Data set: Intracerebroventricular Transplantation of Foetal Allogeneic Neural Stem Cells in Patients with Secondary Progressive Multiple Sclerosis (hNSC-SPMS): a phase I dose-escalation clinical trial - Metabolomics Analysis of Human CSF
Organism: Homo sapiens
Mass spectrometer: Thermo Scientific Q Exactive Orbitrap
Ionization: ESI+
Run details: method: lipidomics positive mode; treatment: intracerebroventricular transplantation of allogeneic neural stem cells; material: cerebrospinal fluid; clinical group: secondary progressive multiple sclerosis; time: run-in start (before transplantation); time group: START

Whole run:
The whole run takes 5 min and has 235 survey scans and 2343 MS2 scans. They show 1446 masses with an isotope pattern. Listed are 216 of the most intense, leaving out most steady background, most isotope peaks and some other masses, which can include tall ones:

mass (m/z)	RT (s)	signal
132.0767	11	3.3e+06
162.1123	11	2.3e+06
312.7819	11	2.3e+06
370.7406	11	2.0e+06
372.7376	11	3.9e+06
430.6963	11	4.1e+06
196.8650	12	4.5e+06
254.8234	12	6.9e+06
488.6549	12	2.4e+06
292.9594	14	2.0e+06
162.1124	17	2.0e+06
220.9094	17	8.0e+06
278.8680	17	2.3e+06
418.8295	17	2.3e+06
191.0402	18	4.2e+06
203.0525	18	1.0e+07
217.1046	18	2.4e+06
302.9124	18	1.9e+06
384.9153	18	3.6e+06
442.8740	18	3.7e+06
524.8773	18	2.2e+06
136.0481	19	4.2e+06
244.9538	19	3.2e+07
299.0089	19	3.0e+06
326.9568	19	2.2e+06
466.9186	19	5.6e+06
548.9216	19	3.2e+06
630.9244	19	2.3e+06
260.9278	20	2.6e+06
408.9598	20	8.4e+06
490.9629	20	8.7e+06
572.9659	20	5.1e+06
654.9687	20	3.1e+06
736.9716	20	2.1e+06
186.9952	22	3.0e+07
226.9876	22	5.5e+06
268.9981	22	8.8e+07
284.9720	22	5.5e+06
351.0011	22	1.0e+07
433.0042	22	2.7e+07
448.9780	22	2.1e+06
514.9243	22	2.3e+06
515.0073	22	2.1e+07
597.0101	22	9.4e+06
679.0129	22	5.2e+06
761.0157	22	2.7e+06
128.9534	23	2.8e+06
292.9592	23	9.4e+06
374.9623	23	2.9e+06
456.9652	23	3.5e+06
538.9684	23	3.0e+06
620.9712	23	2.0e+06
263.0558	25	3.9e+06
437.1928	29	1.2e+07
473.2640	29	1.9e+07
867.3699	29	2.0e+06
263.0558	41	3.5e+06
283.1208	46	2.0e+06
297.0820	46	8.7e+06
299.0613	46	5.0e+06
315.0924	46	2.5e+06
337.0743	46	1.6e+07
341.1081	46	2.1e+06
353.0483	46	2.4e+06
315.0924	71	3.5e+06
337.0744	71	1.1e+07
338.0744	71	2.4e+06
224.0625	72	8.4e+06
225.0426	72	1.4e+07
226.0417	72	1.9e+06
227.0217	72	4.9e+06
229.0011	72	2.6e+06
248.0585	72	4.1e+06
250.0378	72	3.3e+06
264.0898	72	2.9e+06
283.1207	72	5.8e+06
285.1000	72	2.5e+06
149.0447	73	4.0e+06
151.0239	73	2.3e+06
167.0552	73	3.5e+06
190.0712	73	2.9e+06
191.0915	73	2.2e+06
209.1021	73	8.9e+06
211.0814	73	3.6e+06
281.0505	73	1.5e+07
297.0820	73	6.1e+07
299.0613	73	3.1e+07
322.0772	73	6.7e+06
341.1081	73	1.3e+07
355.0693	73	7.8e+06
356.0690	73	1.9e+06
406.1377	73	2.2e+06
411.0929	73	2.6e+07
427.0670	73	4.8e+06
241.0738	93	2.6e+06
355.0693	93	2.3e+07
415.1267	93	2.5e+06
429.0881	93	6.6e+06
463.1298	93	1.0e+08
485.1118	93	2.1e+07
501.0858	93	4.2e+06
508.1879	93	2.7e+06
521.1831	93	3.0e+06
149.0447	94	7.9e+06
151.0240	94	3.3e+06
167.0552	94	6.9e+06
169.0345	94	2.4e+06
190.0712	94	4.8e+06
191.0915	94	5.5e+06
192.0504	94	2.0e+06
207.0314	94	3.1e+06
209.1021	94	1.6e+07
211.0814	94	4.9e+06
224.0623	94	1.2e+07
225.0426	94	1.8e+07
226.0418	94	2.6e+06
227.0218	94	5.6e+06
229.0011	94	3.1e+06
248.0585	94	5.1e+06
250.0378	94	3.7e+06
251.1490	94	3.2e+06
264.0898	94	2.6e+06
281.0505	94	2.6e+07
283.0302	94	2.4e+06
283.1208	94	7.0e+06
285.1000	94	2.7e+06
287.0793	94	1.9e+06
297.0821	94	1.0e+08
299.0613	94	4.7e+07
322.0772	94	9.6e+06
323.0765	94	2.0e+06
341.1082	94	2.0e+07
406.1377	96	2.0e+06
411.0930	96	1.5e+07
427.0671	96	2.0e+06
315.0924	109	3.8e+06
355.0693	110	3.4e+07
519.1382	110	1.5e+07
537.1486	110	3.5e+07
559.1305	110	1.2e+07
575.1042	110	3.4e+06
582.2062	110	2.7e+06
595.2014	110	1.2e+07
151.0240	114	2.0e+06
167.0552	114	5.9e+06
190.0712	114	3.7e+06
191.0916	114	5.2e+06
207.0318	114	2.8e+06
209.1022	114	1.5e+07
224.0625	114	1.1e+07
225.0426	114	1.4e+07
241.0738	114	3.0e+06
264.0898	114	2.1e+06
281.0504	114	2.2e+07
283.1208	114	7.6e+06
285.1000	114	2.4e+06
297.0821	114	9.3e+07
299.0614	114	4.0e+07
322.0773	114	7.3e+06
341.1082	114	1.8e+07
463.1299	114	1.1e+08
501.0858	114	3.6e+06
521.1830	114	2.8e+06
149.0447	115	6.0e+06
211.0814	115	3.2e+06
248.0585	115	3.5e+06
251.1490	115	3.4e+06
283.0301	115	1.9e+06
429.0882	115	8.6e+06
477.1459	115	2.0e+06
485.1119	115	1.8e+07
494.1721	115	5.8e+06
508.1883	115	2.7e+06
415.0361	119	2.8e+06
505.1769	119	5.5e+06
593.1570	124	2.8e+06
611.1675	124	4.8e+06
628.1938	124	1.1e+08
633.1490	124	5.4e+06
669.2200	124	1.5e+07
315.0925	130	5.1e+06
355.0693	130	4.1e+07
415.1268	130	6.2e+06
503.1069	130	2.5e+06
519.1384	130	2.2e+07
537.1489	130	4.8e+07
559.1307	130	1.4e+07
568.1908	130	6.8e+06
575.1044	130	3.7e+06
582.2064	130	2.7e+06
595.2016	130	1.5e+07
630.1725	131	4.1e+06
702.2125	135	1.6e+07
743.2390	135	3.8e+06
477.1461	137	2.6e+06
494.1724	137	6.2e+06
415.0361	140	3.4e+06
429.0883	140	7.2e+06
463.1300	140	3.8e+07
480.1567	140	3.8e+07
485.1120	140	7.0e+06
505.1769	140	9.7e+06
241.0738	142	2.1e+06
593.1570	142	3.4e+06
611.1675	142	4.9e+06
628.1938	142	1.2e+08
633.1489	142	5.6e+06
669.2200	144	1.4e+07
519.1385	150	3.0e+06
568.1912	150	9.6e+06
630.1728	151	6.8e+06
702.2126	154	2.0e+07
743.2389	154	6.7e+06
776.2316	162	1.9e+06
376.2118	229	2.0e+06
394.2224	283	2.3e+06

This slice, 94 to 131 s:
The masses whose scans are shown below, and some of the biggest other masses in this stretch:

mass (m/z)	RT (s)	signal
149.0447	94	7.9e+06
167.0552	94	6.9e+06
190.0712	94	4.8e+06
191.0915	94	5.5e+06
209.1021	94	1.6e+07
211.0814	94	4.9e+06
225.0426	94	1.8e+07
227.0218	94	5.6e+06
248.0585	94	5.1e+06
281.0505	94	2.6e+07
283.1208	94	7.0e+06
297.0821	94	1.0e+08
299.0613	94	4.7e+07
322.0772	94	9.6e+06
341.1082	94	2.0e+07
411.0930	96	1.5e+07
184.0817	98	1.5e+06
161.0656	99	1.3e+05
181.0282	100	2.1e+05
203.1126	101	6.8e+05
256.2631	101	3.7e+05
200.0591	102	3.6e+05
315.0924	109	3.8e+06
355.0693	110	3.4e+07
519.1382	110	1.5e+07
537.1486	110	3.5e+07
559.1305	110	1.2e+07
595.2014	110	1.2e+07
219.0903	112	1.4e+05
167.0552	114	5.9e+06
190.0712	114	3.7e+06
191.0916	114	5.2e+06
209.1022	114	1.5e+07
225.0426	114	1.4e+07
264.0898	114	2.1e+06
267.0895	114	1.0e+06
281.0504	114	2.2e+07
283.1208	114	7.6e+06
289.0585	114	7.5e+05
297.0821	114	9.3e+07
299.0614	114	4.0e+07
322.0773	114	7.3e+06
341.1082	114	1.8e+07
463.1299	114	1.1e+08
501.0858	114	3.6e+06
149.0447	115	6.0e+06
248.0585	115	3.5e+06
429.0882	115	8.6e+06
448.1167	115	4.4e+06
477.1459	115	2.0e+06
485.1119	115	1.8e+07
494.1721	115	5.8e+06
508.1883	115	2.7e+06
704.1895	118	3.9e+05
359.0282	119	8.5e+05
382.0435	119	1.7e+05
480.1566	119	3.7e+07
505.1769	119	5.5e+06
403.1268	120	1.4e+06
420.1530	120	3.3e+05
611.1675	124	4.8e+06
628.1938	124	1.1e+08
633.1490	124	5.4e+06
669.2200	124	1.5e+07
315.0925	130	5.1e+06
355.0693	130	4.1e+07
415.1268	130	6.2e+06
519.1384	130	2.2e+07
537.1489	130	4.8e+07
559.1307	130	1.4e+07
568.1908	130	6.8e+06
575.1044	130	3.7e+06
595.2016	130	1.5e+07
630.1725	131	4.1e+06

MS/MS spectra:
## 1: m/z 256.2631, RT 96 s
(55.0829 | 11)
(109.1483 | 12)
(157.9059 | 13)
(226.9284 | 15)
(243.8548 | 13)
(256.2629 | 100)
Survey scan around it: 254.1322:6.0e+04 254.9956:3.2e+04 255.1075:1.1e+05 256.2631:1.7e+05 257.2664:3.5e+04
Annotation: Best ion formula, uncertain: C16H34NO+.

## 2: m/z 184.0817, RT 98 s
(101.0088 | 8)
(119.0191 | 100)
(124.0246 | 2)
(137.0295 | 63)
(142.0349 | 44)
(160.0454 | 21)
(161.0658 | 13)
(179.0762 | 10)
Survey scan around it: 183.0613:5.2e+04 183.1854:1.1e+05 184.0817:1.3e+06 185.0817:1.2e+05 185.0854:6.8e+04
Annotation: Probably not a sample metabolite as such: magnesium adduct ion, MgC7H14NO3+. Confidence 0.67.

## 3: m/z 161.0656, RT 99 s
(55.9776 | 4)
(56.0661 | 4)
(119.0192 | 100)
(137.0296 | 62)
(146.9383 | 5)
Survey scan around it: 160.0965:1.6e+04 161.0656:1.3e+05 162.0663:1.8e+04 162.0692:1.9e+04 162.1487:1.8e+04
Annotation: Probably not a sample metabolite as such: magnesium adduct ion, MgC5H13O4+. A better scan would help confirm this. Confidence 0.79.

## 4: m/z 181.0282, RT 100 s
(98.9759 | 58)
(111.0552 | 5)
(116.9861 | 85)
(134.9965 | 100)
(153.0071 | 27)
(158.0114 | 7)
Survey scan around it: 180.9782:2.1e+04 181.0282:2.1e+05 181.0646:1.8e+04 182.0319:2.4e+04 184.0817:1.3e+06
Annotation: Probably not a sample metabolite as such: calcium adduct ion, CaC6H9N2O2+. Confidence 0.89.

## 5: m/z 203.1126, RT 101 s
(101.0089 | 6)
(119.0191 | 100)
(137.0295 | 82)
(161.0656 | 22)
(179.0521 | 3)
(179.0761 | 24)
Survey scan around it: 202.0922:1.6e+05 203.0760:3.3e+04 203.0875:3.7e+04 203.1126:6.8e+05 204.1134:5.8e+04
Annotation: Probably not a sample metabolite as such: magnesium adduct ion, MgC8H19O4+. Confidence 0.80.

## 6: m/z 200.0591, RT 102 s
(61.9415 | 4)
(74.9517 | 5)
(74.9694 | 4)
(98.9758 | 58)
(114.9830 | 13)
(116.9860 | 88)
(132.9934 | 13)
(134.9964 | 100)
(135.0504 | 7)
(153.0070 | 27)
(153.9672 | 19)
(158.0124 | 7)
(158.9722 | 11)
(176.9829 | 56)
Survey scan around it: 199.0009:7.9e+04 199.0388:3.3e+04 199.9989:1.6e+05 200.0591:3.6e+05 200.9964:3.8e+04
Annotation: Probably not a sample metabolite as such: calcium adduct ion, CaC8H13N2Na+. Confidence 0.68.

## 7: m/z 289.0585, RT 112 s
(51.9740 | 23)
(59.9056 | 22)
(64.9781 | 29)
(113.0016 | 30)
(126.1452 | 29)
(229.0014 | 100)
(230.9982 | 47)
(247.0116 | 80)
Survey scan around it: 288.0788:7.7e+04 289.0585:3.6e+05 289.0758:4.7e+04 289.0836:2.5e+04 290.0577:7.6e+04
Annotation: Best ion formula, uncertain: C11H14ClN2O5+. A better scan would help confirm this. Confidence 0.79.
Peak assignments: 64.9781: CH2ClO+; 229.0014: C8H6ClN2O4+ loss of C3H8O; 247.0116: C8H8ClN2O5+ loss of C3H6

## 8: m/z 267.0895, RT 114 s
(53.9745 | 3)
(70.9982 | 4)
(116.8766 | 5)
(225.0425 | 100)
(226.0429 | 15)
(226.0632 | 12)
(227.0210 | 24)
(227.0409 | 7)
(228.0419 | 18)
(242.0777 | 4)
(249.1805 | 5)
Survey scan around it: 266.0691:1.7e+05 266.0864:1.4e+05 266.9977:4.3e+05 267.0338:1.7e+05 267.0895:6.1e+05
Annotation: Likely siloxane background ion. Confidence 0.95. The spectrum may be mixed.

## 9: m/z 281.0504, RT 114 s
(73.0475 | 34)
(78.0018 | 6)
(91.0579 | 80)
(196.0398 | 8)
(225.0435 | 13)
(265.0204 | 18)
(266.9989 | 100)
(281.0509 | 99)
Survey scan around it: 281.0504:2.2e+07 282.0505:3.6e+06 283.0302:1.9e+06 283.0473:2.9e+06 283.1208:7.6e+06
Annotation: Likely siloxane background ion. Confidence 0.95.

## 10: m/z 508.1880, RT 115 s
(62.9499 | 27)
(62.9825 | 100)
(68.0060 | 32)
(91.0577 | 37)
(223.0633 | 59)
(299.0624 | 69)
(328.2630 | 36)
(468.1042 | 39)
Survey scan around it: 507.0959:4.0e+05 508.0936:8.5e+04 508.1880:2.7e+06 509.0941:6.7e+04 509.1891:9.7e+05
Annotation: Likely siloxane background ion. Confidence 0.95.

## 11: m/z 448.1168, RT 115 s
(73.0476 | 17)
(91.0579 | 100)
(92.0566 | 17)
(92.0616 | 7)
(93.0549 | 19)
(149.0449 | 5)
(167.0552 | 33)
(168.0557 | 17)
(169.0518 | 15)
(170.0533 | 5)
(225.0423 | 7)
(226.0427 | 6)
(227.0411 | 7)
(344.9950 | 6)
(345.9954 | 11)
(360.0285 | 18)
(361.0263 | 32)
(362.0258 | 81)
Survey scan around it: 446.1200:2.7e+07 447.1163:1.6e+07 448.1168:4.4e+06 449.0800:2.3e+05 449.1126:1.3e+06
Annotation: Likely metal adduct ion. Confidence 0.54.

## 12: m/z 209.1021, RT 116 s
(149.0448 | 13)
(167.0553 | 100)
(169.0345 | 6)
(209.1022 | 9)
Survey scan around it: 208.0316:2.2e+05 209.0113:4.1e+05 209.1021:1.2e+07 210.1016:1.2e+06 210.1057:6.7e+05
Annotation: Best ion formula, uncertain: C8H17O6+. Confidence 0.56.
Possible structures for C8H16O6 [M+H]+ (probability): propan-2-yl (2S,3R,4R)-2,3,4,5-tetrahydroxypentanoate, CC(C)OC(=O)C(O)C(O)C(O)CO, p=0.19; something else, p=0.81
Peak assignments: 149.0448: C5H9O5+ loss of C3H8O; 167.0553: C5H11O6+ loss of C3H6; 209.1022: C8H17O6+ precursor

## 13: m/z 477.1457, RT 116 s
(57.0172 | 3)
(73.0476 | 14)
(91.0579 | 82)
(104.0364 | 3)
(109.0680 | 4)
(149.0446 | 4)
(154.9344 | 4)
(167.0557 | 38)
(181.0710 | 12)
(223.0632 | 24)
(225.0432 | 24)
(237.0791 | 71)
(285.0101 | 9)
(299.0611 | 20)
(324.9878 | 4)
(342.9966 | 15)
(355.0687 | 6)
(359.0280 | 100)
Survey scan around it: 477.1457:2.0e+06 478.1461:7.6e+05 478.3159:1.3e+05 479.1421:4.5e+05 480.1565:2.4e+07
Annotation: Likely siloxane background ion. Confidence 0.95.

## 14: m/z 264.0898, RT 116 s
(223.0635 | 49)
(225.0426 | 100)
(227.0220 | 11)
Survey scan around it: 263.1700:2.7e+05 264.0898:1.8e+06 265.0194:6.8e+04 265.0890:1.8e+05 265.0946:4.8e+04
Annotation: Likely siloxane background ion. Confidence 0.95.

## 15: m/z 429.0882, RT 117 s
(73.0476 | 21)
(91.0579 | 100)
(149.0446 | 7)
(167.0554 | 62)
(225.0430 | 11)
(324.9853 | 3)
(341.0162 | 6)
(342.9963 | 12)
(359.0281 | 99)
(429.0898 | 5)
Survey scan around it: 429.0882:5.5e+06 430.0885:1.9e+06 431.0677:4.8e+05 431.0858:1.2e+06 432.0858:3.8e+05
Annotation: Likely siloxane background ion. Confidence 0.95.

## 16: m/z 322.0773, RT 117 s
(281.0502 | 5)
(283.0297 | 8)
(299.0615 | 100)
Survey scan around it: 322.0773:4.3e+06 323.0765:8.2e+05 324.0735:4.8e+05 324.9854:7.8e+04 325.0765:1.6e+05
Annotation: Likely siloxane background ion. Confidence 0.95.

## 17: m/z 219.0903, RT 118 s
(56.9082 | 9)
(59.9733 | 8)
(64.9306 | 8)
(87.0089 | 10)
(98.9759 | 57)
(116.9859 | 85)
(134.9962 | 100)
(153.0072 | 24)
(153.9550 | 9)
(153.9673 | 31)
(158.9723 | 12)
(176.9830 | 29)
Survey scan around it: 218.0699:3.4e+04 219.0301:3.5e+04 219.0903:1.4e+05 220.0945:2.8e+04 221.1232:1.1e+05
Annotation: Probably not a sample metabolite as such: calcium adduct ion, CaC8H19O4+. Confidence 0.91.

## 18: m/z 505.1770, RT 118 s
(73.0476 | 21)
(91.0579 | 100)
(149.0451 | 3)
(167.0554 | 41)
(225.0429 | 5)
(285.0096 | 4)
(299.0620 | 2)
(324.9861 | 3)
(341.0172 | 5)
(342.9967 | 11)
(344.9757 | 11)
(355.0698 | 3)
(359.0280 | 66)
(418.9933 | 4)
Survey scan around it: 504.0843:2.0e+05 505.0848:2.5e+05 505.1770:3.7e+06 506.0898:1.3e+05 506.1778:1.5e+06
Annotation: Likely siloxane background ion. Confidence 0.95.

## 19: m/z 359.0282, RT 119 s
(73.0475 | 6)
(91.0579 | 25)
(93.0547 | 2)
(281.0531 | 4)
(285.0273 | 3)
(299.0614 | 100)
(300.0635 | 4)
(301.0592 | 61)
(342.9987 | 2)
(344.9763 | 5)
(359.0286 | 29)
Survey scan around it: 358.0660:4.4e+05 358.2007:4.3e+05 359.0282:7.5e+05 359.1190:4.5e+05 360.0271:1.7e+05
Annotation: Likely siloxane background ion. Confidence 0.95.

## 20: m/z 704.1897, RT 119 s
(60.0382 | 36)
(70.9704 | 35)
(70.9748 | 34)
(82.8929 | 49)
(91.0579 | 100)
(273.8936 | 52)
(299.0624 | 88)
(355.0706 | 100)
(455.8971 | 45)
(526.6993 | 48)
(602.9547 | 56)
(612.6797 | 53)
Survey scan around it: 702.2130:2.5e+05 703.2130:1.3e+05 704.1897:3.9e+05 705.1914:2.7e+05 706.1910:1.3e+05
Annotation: Likely siloxane background ion. A better scan would help confirm this. Confidence 0.93.

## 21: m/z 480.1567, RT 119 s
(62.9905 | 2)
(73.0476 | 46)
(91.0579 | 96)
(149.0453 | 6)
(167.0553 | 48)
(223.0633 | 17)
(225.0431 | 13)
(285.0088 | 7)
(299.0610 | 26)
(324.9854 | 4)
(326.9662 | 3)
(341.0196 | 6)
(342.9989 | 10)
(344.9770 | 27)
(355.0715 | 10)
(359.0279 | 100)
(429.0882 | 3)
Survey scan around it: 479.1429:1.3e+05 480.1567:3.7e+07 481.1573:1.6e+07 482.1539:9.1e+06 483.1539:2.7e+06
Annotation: Likely siloxane background ion. Confidence 0.95.

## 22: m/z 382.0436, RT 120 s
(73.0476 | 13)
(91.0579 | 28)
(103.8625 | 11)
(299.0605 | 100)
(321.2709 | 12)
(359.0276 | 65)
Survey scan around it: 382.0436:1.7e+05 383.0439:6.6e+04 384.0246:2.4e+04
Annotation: Likely siloxane background ion. Confidence 0.95.

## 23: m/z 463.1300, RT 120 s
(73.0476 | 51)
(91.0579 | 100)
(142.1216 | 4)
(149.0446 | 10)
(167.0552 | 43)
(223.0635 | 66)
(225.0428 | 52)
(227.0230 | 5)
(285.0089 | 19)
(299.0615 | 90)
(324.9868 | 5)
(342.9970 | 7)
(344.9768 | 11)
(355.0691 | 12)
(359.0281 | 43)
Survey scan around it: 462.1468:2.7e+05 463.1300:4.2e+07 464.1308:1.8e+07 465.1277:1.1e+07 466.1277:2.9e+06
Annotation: Likely siloxane background ion. Confidence 0.90.

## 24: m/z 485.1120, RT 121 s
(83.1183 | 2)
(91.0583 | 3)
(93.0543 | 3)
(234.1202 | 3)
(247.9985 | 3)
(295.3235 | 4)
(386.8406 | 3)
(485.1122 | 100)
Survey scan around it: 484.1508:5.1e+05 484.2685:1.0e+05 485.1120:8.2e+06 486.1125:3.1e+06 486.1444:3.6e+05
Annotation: Best ion formula, uncertain: C23H21F3N2NaO3S+. This ion alone may not settle the call.

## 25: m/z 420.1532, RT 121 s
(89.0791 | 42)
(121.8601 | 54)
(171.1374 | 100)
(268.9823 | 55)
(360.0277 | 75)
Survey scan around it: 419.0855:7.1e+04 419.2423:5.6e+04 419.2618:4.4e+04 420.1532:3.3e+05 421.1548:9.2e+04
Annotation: Best ion formula, uncertain: C21H23N3NaO5+. Some main peaks are unassigned, so the spectrum may be mixed.

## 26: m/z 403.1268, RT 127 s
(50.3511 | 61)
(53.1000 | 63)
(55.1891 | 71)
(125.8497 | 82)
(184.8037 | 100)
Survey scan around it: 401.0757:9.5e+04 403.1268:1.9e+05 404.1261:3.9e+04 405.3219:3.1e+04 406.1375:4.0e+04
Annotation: Best ion formula, uncertain: C21H20N2NaO5+. A better scan would help confirm this. Some main peaks are unassigned, so the spectrum may be mixed.

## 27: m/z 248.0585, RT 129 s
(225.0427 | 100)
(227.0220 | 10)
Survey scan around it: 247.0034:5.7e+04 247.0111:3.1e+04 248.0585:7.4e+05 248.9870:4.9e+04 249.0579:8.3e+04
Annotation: Likely siloxane background ion. Confidence 0.95.

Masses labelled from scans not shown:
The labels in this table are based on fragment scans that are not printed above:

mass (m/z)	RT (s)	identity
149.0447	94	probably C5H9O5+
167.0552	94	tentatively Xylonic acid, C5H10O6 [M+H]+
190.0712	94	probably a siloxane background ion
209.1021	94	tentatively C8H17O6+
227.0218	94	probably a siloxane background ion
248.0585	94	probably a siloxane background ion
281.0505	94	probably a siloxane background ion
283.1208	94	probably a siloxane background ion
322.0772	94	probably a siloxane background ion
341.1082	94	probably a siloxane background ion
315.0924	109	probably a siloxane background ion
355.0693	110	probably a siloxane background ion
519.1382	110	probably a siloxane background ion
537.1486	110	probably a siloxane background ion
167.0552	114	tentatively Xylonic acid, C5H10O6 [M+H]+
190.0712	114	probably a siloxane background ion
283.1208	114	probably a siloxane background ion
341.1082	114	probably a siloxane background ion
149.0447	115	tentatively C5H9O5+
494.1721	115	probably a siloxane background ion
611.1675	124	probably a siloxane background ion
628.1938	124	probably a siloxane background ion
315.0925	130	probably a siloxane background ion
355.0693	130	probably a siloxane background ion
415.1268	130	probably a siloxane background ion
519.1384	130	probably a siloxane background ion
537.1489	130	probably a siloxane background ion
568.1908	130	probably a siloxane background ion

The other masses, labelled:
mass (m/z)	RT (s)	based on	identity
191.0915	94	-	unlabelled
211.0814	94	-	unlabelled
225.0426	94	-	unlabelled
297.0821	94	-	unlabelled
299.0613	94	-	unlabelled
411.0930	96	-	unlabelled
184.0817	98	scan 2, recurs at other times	probably a magnesium adduct ion (perhaps background, or a peak's tail)
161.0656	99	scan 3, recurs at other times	probably a magnesium adduct ion (perhaps background, or a peak's tail)
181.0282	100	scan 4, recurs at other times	probably a calcium adduct ion (perhaps background, or a peak's tail)
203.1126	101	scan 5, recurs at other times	probably a magnesium adduct ion (perhaps background, or a peak's tail)
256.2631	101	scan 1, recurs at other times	tentatively C16H34NO+ (perhaps background, or a peak's tail)
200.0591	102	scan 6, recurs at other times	probably a calcium adduct ion (perhaps background, or a peak's tail)
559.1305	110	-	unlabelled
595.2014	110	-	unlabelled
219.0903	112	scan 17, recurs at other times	probably a calcium adduct ion (perhaps background, or a peak's tail)
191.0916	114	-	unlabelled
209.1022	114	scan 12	tentatively C8H17O6+
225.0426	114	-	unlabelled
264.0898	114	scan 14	probably a siloxane background ion
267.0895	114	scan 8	probably a siloxane background ion
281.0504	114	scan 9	probably a siloxane background ion
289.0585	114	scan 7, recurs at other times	tentatively C11H14ClN2O5+ (perhaps background, or a peak's tail)
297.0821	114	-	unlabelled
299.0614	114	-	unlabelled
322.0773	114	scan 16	probably a siloxane background ion
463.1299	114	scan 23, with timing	probably [M+H]+ of the molecule that gives 485.1119 (tentatively C23H21F3N2O3S)
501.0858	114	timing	probably [M+K]+ of the molecule that gives 485.1119 (tentatively C23H21F3N2O3S)
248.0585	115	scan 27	probably a siloxane background ion
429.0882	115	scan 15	probably a siloxane background ion
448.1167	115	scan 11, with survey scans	probably an isotope peak of 445.1194
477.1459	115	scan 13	probably a siloxane background ion
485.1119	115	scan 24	tentatively C23H21F3N2NaO3S+, which with 463.1299 and 501.0858 fits [M+Na]+ of C23H21F3N2O3S
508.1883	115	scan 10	probably a siloxane background ion
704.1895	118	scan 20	probably a siloxane background ion
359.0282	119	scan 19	probably a siloxane background ion
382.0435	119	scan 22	probably a siloxane background ion
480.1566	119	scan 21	probably a siloxane background ion
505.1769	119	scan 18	probably a siloxane background ion
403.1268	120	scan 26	tentatively C21H20N2NaO5+ (the spectrum may be mixed)
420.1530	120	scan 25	tentatively C21H23N3NaO5+ (the spectrum may be mixed)
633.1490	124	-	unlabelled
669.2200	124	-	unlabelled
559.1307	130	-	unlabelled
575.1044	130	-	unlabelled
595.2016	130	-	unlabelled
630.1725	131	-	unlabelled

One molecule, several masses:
- At 115 s, 3 masses probably come from one molecule, C23H21F3N2O3S: 485.1119 [M+Na]+, 463.1299 [M+H]+ and 501.0858 [M+K]+.